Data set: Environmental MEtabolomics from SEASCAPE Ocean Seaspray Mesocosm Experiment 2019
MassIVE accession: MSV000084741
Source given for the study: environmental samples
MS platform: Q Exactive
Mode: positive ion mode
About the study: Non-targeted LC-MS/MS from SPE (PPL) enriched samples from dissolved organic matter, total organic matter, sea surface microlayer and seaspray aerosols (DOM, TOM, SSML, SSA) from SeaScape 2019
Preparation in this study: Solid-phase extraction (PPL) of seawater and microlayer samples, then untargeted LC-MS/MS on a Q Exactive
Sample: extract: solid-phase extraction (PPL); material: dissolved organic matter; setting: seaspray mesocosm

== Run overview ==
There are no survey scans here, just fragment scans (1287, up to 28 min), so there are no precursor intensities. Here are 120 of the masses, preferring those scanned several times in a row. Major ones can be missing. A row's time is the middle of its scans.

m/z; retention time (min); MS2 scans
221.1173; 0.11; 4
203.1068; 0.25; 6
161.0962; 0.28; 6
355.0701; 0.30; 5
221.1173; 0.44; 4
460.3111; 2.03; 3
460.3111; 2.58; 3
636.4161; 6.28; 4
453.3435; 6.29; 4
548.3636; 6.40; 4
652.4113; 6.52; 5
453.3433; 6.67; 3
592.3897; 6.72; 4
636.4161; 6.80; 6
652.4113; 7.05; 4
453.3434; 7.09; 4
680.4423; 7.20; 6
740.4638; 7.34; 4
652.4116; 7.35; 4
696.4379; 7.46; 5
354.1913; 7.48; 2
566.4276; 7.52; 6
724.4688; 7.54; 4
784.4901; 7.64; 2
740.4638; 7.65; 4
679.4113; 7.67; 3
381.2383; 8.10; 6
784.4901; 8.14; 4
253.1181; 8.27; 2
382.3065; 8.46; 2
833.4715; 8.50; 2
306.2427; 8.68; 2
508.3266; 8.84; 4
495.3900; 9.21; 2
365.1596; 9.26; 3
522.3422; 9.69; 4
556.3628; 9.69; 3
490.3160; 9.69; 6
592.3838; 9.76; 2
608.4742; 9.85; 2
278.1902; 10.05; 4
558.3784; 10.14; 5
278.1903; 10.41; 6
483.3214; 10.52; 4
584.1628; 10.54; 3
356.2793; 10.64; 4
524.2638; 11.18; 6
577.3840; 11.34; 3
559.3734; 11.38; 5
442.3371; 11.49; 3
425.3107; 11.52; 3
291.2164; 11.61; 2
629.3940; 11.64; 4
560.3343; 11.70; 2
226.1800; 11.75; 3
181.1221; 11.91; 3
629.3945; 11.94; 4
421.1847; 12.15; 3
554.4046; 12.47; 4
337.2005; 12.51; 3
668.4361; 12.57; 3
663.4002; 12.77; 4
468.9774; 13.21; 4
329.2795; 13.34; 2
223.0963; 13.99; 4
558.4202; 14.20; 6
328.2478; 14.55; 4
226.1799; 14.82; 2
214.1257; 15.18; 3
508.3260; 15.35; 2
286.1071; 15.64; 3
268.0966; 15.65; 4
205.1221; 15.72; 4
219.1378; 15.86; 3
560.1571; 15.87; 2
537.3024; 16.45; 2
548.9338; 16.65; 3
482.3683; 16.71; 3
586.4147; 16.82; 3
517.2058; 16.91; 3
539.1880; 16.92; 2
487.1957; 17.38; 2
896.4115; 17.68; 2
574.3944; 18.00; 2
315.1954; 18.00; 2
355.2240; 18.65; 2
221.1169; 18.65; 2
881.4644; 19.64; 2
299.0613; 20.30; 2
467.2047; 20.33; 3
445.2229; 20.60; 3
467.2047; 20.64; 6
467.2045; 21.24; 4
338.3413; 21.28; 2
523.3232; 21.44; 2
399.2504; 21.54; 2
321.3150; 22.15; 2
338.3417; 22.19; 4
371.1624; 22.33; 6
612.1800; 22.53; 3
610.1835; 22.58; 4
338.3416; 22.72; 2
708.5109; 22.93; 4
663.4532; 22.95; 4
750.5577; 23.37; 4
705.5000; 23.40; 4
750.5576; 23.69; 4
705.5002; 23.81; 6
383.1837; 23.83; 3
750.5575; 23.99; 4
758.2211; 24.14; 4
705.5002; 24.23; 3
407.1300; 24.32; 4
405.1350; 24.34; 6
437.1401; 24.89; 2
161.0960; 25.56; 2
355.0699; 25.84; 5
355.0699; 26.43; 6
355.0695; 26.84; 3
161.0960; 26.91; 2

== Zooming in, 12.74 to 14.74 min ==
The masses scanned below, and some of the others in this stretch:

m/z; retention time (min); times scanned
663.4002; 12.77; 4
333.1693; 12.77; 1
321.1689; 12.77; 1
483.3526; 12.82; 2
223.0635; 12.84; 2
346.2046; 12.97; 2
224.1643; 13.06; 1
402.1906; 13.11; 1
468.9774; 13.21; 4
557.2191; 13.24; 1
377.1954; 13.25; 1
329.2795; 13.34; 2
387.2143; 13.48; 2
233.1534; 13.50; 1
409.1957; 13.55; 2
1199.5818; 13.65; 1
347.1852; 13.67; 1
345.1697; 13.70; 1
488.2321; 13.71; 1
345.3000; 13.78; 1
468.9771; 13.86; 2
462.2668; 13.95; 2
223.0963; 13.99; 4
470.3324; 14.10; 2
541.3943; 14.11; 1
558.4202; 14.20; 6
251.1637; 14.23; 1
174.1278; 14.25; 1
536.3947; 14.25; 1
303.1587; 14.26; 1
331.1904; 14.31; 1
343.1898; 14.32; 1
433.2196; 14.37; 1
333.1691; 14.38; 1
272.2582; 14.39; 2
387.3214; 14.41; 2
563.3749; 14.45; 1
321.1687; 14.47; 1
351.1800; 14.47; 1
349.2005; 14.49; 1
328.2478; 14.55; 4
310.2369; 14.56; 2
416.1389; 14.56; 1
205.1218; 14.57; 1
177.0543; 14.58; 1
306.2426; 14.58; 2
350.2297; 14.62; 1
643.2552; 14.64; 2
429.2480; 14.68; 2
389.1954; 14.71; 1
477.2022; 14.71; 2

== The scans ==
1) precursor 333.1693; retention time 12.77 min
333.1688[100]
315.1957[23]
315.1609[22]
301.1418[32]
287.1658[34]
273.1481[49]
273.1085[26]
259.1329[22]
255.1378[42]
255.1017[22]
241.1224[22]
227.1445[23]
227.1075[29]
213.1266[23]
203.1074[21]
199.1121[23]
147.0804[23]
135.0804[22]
Ion formula C19H25O5+; adduct and structure open.
Annotated peaks: m/z 135.0804 C9H11O+ loss of C10H14O4; m/z 147.0804 C10H11O+ loss of C9H14O4; m/z 199.1121 C14H15O+ loss of C5H10O4; m/z 213.1266 C15H17O+ loss of C4H8O4; m/z 241.1224 C16H17O2+ loss of C3H8O3; m/z 255.1017 C16H15O3+; m/z 255.1378 C17H19O2+ loss of C2H6O3; m/z 259.1329 C16H19O3+ loss of C3H6O2; m/z 273.1481 C17H21O3+ loss of C2H4O2; m/z 301.1418 C18H21O4+ loss of CH4O; m/z 333.1688 C19H25O5+ precursor

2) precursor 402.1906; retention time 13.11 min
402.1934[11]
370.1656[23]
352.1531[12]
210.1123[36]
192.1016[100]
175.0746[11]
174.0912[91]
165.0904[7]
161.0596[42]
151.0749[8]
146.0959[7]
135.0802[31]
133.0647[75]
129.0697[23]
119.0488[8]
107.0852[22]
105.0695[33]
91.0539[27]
C22H28NO6+; most likely C22H27NO6 as [M+H]+. No structure assigned.
Annotated peaks: m/z 91.0539 C7H7+; m/z 105.0695 C8H9+; m/z 107.0852 C8H11+; m/z 119.0488 C8H7O+; m/z 129.0697 C10H9+; m/z 133.0647 C9H9O+; m/z 135.0802 C9H11O+; m/z 146.0959 C10H12N+; m/z 151.0749 C9H11O2+; m/z 161.0596 C10H9O2+; m/z 165.0904 C10H13O2+; m/z 174.0912 C11H12NO+; m/z 175.0746 C11H11O2+; m/z 192.1016 C11H14NO2+; m/z 210.1123 C11H16NO3+ loss of C11H12O3; m/z 352.1531 C21H22NO4+; m/z 370.1656 C21H24NO5+ loss of CH4O; m/z 402.1934 C22H28NO6+ precursor

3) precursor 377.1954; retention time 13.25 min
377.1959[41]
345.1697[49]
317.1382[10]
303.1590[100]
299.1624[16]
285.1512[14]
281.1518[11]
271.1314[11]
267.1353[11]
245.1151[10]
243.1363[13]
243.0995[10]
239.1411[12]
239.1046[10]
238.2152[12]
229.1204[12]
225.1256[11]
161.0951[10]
Ion formula C21H29O6+; adduct and structure open.
Annotated peaks: m/z 161.0951 C11H13O+; m/z 271.1314 C17H19O3+ loss of C4H10O3; m/z 303.1590 C18H23O4+ loss of C3H6O2; m/z 317.1382 C18H21O5+ loss of C3H8O; m/z 345.1697 C20H25O5+ loss of CH4O; m/z 377.1959 C21H29O6+ precursor

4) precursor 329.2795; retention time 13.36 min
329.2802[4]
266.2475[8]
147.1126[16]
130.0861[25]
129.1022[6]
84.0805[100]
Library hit: Lauroyl Lysine; C18H36N2O3; [M+H]+; C(=O)(CCCCCCCCCCC)NCCCCC(N)C(=O)O. The isomer Lys-C12:0 fits about as well.
Annotated peaks: m/z 84.0805 C5H10N+; m/z 129.1022 C6H13N2O+; m/z 130.0861 C6H12NO2+ loss of C12H25NO; m/z 147.1126 C6H15N2O2+ loss of C12H22O; m/z 266.2475 C17H32NO+ loss of CH5NO2; m/z 329.2802 C18H37N2O3+ precursor

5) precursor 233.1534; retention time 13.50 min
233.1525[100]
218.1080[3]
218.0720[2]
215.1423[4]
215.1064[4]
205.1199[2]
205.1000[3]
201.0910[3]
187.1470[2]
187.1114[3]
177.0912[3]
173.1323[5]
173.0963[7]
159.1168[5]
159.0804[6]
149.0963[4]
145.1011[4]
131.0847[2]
Ion formula C15H21O2+; adduct and structure open.
Annotated peaks: m/z 131.0847 C10H11+ loss of C5H10O2; m/z 145.1011 C11H13+ loss of C4H8O2; m/z 149.0963 C10H13O+ loss of C5H8O; m/z 159.0804 C11H11O+ loss of C4H10O; m/z 159.1168 C12H15+ loss of C3H6O2; m/z 173.0963 C12H13O+ loss of C3H8O; m/z 173.1323 C13H17+ loss of C2H4O2; m/z 177.0912 C11H13O2+ loss of C4H8; m/z 187.1114 C13H15O+ loss of C2H6O; m/z 187.1470 C14H19+ loss of CH2O2; m/z 215.1423 C15H19O+ loss of H2O; m/z 233.1525 C15H21O2+ precursor

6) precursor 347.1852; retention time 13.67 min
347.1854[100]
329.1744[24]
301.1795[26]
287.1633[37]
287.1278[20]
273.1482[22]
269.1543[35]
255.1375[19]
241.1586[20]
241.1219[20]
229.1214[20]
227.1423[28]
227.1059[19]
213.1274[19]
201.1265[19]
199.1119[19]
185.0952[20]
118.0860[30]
Ion formula C20H27O5+; adduct and structure open.
Annotated peaks: m/z 185.0952 C13H13O+ loss of C7H14O4; m/z 199.1119 C14H15O+ loss of C6H12O4; m/z 201.1265 C14H17O+ loss of C6H10O4; m/z 213.1274 C15H17O+ loss of C5H10O4; m/z 227.1059 C15H15O2+ loss of C5H12O3; m/z 227.1423 C16H19O+ loss of C4H8O4; m/z 229.1214 C15H17O2+ loss of C5H10O3; m/z 241.1219 C16H17O2+ loss of C4H10O3; m/z 241.1586 C17H21O+ loss of C3H6O4; m/z 255.1375 C17H19O2+ loss of C3H8O3; m/z 273.1482 C17H21O3+ loss of C3H6O2; m/z 287.1278 C17H19O4+ loss of C3H8O; m/z 287.1633 C18H23O3+ loss of C2H4O2; m/z 301.1795 C19H25O3+ loss of CH2O2; m/z 329.1744 C20H25O4+ loss of H2O; m/z 347.1854 C20H27O5+ precursor

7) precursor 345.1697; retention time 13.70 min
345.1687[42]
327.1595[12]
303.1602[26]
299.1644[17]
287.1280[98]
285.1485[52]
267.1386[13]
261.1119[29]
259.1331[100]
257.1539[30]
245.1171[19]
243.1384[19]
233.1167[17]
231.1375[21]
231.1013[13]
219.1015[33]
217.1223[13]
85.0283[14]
Ion formula C20H25O5+; adduct and structure open.
Annotated peaks: m/z 85.0283 C4H5O2+; m/z 217.1223 C14H17O2+ loss of C6H8O3; m/z 219.1015 C13H15O3+ loss of C7H10O2; m/z 231.1013 C14H15O3+ loss of C6H10O2; m/z 231.1375 C15H19O2+ loss of C5H6O3; m/z 233.1167 C14H17O3+ loss of C6H8O2; m/z 243.1384 C16H19O2+ loss of C4H6O3; m/z 245.1171 C15H17O3+ loss of C5H8O2; m/z 257.1539 C17H21O2+ loss of C3H4O3; m/z 259.1331 C16H19O3+ loss of C4H6O2; m/z 261.1119 C15H17O4+ loss of C5H8O; m/z 285.1485 C18H21O3+ loss of C2H4O2; m/z 287.1280 C17H19O4+ loss of C3H6O; m/z 299.1644 C19H23O3+ loss of CH2O2; m/z 327.1595 C20H23O4+ loss of H2O; m/z 345.1687 C20H25O5+ precursor

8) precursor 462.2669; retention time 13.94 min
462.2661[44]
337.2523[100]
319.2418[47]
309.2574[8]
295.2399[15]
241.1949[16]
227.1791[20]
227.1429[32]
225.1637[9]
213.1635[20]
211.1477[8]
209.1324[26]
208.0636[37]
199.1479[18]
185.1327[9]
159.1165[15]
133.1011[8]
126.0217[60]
Best ion formula, uncertain: C26H40NO4S+.
Annotated peaks: m/z 126.0217 C2H8NO3S+; m/z 133.1011 C10H13+; m/z 159.1165 C12H15+; m/z 185.1327 C14H17+; m/z 199.1479 C15H19+; m/z 208.0636 C7H14NO4S+; m/z 209.1324 C16H17+; m/z 211.1477 C16H19+; m/z 213.1635 C16H21+; m/z 225.1637 C17H21+; m/z 227.1429 C16H19O+; m/z 227.1791 C17H23+; m/z 241.1949 C18H25+; m/z 309.2574 C23H33+ loss of C3H7NO4S; m/z 319.2418 C24H31+; m/z 337.2523 C24H33O+ loss of C2H7NO3S; m/z 462.2661 C26H40NO4S+ precursor

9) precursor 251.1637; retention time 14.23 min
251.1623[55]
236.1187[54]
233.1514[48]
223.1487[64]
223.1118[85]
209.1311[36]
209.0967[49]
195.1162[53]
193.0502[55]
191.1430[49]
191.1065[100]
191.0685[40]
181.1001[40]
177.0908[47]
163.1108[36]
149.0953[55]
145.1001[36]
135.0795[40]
Ion formula C15H23O3+; adduct and structure open.

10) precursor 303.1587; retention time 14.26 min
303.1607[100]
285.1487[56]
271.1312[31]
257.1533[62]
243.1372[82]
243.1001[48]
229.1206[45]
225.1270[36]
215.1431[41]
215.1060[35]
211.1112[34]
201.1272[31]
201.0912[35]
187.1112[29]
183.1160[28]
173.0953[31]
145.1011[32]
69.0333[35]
Ion formula C18H23O4+; adduct and structure open.
Annotated peaks: m/z 69.0333 C4H5O+; m/z 145.1011 C11H13+ loss of C7H10O4; m/z 173.0953 C12H13O+ loss of C6H10O3; m/z 183.1160 C14H15+ loss of C4H8O4; m/z 187.1112 C13H15O+ loss of C5H8O3; m/z 201.0912 C13H13O2+ loss of C5H10O2; m/z 201.1272 C14H17O+ loss of C4H6O3; m/z 211.1112 C15H15O+ loss of C3H8O3; m/z 215.1060 C14H15O2+ loss of C4H8O2; m/z 215.1431 C15H19O+ loss of C3H4O3; m/z 225.1270 C16H17O+ loss of C2H6O3; m/z 243.1372 C16H19O2+ loss of C2H4O2; m/z 257.1533 C17H21O2+ loss of CH2O2; m/z 285.1487 C18H21O3+ loss of H2O; m/z 303.1607 C18H23O4+ precursor

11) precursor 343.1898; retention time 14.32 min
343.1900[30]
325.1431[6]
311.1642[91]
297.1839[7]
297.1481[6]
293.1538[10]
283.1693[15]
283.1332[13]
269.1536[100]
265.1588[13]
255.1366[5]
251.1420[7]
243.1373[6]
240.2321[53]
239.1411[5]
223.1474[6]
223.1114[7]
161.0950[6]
Ion formula C21H27O4+; adduct and structure open.
Annotated peaks: m/z 161.0950 C11H13O+ loss of C10H14O3; m/z 223.1114 C16H15O+ loss of C5H12O3; m/z 223.1474 C17H19+ loss of C4H8O4; m/z 243.1373 C16H19O2+ loss of C5H8O2; m/z 251.1420 C18H19O+ loss of C3H8O3; m/z 255.1366 C17H19O2+ loss of C4H8O2; m/z 265.1588 C19H21O+ loss of C2H6O3; m/z 269.1536 C18H21O2+ loss of C3H6O2; m/z 283.1332 C18H19O3+ loss of C3H8O; m/z 283.1693 C19H23O2+ loss of C2H4O2; m/z 293.1538 C20H21O2+; m/z 297.1481 C19H21O3+ loss of C2H6O; m/z 297.1839 C20H25O2+ loss of CH2O2; m/z 311.1642 C20H23O3+ loss of CH4O; m/z 343.1900 C21H27O4+ precursor

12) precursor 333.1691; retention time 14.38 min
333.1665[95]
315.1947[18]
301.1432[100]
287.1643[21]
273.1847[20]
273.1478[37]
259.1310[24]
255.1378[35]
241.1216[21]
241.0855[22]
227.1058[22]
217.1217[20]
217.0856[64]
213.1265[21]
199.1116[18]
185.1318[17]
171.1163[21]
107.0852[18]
Ion formula C19H25O5+; adduct and structure open.
Annotated peaks: m/z 107.0852 C8H11+; m/z 171.1163 C13H15+ loss of C6H10O5; m/z 185.1318 C14H17+ loss of C5H8O5; m/z 199.1116 C14H15O+ loss of C5H10O4; m/z 213.1265 C15H17O+ loss of C4H8O4; m/z 217.0856 C13H13O3+ loss of C6H12O2; m/z 217.1217 C14H17O2+ loss of C5H8O3; m/z 227.1058 C15H15O2+ loss of C4H10O3; m/z 241.1216 C16H17O2+ loss of C3H8O3; m/z 255.1378 C17H19O2+ loss of C2H6O3; m/z 273.1478 C17H21O3+ loss of C2H4O2; m/z 287.1643 C18H23O3+ loss of CH2O2; m/z 301.1432 C18H21O4+ loss of CH4O; m/z 333.1665 C19H25O5+ precursor

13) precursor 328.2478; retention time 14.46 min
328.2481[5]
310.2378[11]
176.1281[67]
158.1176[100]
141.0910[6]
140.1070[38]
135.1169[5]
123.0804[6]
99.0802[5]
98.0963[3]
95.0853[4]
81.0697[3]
[M+H]+ of C18H33NO4; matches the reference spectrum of CC(C)CC1NC(=O)CCCCCCCC(C)OC(=O)CC1O.
Annotated peaks: m/z 123.0804 C8H11O+; m/z 135.1169 C10H15+ loss of C8H19NO4; m/z 140.1070 C8H14NO+ loss of C10H20O3; m/z 158.1176 C8H16NO2+ loss of C10H18O2; m/z 176.1281 C8H18NO3+ loss of C10H16O; m/z 310.2378 C18H32NO3+ loss of H2O; m/z 328.2481 C18H34NO4+ precursor

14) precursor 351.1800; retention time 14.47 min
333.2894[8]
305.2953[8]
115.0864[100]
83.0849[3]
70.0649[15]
Fragments with one fitting formula: 115.0864 C5H11N2O+, 70.0649 C4H8N+.

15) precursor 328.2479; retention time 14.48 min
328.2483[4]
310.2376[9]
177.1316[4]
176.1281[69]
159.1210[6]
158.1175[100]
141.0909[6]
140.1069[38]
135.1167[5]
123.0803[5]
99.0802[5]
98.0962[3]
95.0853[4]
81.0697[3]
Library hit: CC(C)CC1NC(=O)CCCCCCCC(C)OC(=O)CC1O; C18H33NO4; [M+H]+.
Annotated peaks: m/z 123.0803 C8H11O+; m/z 135.1167 C10H15+ loss of C8H19NO4; m/z 140.1069 C8H14NO+ loss of C10H20O3; m/z 158.1175 C8H16NO2+ loss of C10H18O2; m/z 176.1281 C8H18NO3+ loss of C10H16O; m/z 310.2376 C18H32NO3+ loss of H2O; m/z 328.2483 C18H34NO4+ precursor

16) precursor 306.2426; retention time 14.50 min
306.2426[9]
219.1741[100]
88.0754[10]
Ion formula C19H32NO2+; adduct and structure open. Likely class: Benzene and substituted derivatives.
Annotated peaks: m/z 88.0754 C4H10NO+; m/z 219.1741 C15H23O+ loss of C4H9NO; m/z 306.2426 C19H32NO2+ precursor

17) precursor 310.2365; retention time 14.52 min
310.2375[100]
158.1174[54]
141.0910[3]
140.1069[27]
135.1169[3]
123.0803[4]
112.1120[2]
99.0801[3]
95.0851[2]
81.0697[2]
Elutes with scan 13, and the two masses fit one molecule, C18H33NO4, as [M+H]+ there and [M+H-H2O]+ here. So this ion is probably C18H32NO3+.
Annotated peaks: m/z 81.0697 C6H9+; m/z 99.0801 C6H11O+; m/z 123.0803 C8H11O+ loss of C10H21NO2; m/z 135.1169 C10H15+ loss of C8H17NO3; m/z 140.1069 C8H14NO+ loss of C10H18O2; m/z 141.0910 C8H13O2+ loss of C10H19NO; m/z 158.1174 C8H16NO2+ loss of C10H16O; m/z 310.2375 C18H32NO3+ precursor

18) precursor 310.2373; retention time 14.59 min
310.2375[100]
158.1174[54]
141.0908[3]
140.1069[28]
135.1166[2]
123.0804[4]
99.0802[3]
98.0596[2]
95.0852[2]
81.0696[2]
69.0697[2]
Comes out with scan 13, and together they fit one molecule, C18H33NO4, as [M+H]+ there and [M+H-H2O]+ here. The ion is then C18H32NO3+.
Annotated peaks: m/z 95.0852 C7H11+; m/z 99.0802 C6H11O+; m/z 123.0804 C8H11O+ loss of C10H21NO2; m/z 135.1166 C10H15+ loss of C8H17NO3; m/z 140.1069 C8H14NO+ loss of C10H18O2; m/z 141.0908 C8H13O2+ loss of C10H19NO; m/z 158.1174 C8H16NO2+ loss of C10H16O; m/z 310.2375 C18H32NO3+ precursor

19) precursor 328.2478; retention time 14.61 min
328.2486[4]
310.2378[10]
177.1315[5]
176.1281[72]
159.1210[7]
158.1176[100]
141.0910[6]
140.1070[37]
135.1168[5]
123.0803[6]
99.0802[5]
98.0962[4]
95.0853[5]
[M+H]+ of C18H33NO4; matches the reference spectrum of CC(C)CC1NC(=O)CCCCCCCC(C)OC(=O)CC1O.
Annotated peaks: m/z 123.0803 C8H11O+; m/z 135.1168 C10H15+ loss of C8H19NO4; m/z 140.1070 C8H14NO+ loss of C10H20O3; m/z 158.1176 C8H16NO2+ loss of C10H18O2; m/z 176.1281 C8H18NO3+ loss of C10H16O; m/z 310.2378 C18H32NO3+ loss of H2O; m/z 328.2486 C18H34NO4+ precursor

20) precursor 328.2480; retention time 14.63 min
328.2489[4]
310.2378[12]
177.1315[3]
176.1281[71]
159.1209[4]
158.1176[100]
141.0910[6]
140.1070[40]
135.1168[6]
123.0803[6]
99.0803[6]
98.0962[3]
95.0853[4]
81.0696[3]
C18H33NO4, [M+H]+, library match (level 2). SMILES CC(C)CC1NC(=O)CCCCCCCC(C)OC(=O)CC1O.
Annotated peaks: m/z 123.0803 C8H11O+; m/z 135.1168 C10H15+ loss of C8H19NO4; m/z 140.1070 C8H14NO+ loss of C10H20O3; m/z 158.1176 C8H16NO2+ loss of C10H18O2; m/z 176.1281 C8H18NO3+ loss of C10H16O; m/z 310.2378 C18H32NO3+ loss of H2O; m/z 328.2489 C18H34NO4+ precursor

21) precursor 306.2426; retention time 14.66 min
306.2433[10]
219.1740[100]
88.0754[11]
Ion formula C19H32NO2+; adduct and structure open.
Annotated peaks: m/z 88.0754 C4H10NO+; m/z 219.1740 C15H23O+ loss of C4H9NO; m/z 306.2433 C19H32NO2+ precursor

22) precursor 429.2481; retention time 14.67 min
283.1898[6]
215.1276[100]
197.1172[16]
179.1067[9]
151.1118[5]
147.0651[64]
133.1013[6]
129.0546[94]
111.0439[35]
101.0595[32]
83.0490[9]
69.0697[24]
Ion formula C22H37O8+; adduct and structure open.
Annotated peaks: m/z 69.0697 C5H9+; m/z 83.0490 C5H7O+; m/z 101.0595 C5H9O2+; m/z 111.0439 C6H7O2+; m/z 129.0546 C6H9O3+; m/z 133.1013 C10H13+; m/z 147.0651 C6H11O4+; m/z 151.1118 C10H15O+; m/z 179.1067 C11H15O2+; m/z 197.1172 C11H17O3+; m/z 215.1276 C11H19O4+; m/z 283.1898 C16H27O4+ loss of C6H10O4

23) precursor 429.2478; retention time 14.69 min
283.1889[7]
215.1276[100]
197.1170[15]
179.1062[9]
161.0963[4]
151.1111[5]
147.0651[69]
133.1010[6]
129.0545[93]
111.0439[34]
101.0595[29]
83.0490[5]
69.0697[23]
Ion formula C22H37O8+; adduct and structure open.
Annotated peaks: m/z 69.0697 C5H9+; m/z 83.0490 C5H7O+; m/z 101.0595 C5H9O2+; m/z 111.0439 C6H7O2+; m/z 129.0545 C6H9O3+; m/z 133.1010 C10H13+; m/z 147.0651 C6H11O4+; m/z 151.1111 C10H15O+; m/z 179.1062 C11H15O2+; m/z 197.1170 C11H17O3+; m/z 215.1276 C11H19O4+; m/z 283.1889 C16H27O4+ loss of C6H10O4

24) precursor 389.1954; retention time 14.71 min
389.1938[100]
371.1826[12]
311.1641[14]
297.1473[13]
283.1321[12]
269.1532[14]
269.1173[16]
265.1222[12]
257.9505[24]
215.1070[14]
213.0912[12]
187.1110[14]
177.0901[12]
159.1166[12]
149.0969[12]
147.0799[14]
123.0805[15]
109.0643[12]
Ion formula C22H29O6+; adduct and structure open.
Annotated peaks: m/z 109.0643 C7H9O+; m/z 123.0805 C8H11O+; m/z 147.0799 C10H11O+; m/z 159.1166 C12H15+; m/z 177.0901 C11H13O2+; m/z 187.1110 C13H15O+; m/z 213.0912 C14H13O2+ loss of C8H16O4; m/z 215.1070 C14H15O2+ loss of C8H14O4; m/z 269.1173 C17H17O3+ loss of C5H12O3; m/z 269.1532 C18H21O2+ loss of C4H8O4; m/z 283.1321 C18H19O3+ loss of C4H10O3; m/z 297.1473 C19H21O3+ loss of C3H8O3; m/z 311.1641 C20H23O3+ loss of C2H6O3; m/z 389.1938 C22H29O6+ precursor

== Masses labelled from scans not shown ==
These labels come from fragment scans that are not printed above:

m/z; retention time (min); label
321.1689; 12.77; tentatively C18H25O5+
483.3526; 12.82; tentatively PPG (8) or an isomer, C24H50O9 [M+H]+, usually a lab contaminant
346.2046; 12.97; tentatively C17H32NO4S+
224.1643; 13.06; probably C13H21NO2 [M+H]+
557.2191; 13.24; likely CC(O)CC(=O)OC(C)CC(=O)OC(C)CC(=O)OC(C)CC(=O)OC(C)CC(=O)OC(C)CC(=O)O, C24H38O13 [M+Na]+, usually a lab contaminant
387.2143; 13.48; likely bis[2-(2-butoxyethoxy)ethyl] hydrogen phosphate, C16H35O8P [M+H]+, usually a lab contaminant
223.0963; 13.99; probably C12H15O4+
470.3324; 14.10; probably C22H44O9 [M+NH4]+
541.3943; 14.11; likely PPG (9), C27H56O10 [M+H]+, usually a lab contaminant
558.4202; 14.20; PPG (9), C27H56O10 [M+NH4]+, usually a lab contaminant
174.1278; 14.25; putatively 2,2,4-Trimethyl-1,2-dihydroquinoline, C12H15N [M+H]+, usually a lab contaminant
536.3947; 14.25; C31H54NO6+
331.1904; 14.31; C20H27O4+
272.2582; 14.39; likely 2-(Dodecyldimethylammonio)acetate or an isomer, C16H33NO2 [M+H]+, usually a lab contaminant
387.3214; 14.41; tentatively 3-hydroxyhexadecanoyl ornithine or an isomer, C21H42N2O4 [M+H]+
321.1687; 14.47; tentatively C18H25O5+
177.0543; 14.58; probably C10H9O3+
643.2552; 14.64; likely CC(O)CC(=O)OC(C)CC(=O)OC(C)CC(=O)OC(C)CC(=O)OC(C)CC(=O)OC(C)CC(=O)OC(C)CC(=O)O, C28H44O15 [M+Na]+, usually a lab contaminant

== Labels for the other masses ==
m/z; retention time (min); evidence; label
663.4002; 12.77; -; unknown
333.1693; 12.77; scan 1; C19H25O5+
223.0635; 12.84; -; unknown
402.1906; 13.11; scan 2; probably C22H27NO6 [M+H]+
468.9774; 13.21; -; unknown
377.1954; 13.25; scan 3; C21H29O6+
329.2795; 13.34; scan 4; putatively Lauroyl Lysine or an isomer, C18H36N2O3 [M+H]+
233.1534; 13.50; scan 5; C15H21O2+
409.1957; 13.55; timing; probably [M+Na]+ of the molecule that gives 387.2143 (C16H35O8P), usually a lab contaminant
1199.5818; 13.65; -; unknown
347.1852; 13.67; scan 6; C20H27O5+
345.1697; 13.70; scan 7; C20H25O5+
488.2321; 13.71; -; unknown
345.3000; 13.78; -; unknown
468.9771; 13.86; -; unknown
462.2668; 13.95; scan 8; tentatively C26H40NO4S+
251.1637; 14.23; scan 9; probably C15H23O3+
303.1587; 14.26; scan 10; C18H23O4+
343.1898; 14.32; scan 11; C21H27O4+
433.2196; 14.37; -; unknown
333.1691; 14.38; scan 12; C19H25O5+
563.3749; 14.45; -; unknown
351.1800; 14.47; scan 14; unknown
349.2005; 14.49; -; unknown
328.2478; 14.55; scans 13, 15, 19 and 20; putatively CC(C)CC1NC(=O)CCCCCCCC(C)OC(=O)CC1O, C18H33NO4 [M+H]+
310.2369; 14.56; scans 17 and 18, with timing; probably [M+H-H2O]+ of the molecule that gives 328.2478 (putatively CC(C)CC1NC(=O)CCCCCCCC(C)OC(=O)CC1O)
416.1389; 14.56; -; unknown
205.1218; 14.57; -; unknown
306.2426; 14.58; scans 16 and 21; C19H32NO2+
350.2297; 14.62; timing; probably [M+Na]+ of the molecule that gives 328.2478 (putatively CC(C)CC1NC(=O)CCCCCCCC(C)OC(=O)CC1O)
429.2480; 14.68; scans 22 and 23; C22H37O8+
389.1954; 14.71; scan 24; C22H29O6+
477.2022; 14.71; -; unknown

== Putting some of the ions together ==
- At 13.48 min, 2 masses probably come from one molecule, likely bis[2-(2-butoxyethoxy)ethyl] hydrogen phosphate (C16H35O8P), usually a lab contaminant: 387.2143 [M+H]+ and 409.1957 [M+Na]+.
- At 14.55 min, 3 masses probably come from one molecule, putatively CC(C)CC1NC(=O)CCCCCCCC(C)OC(=O)CC1O (C18H33NO4): 328.2478 [M+H]+, 350.2297 [M+Na]+ and 310.2369 [M+H-H2O]+.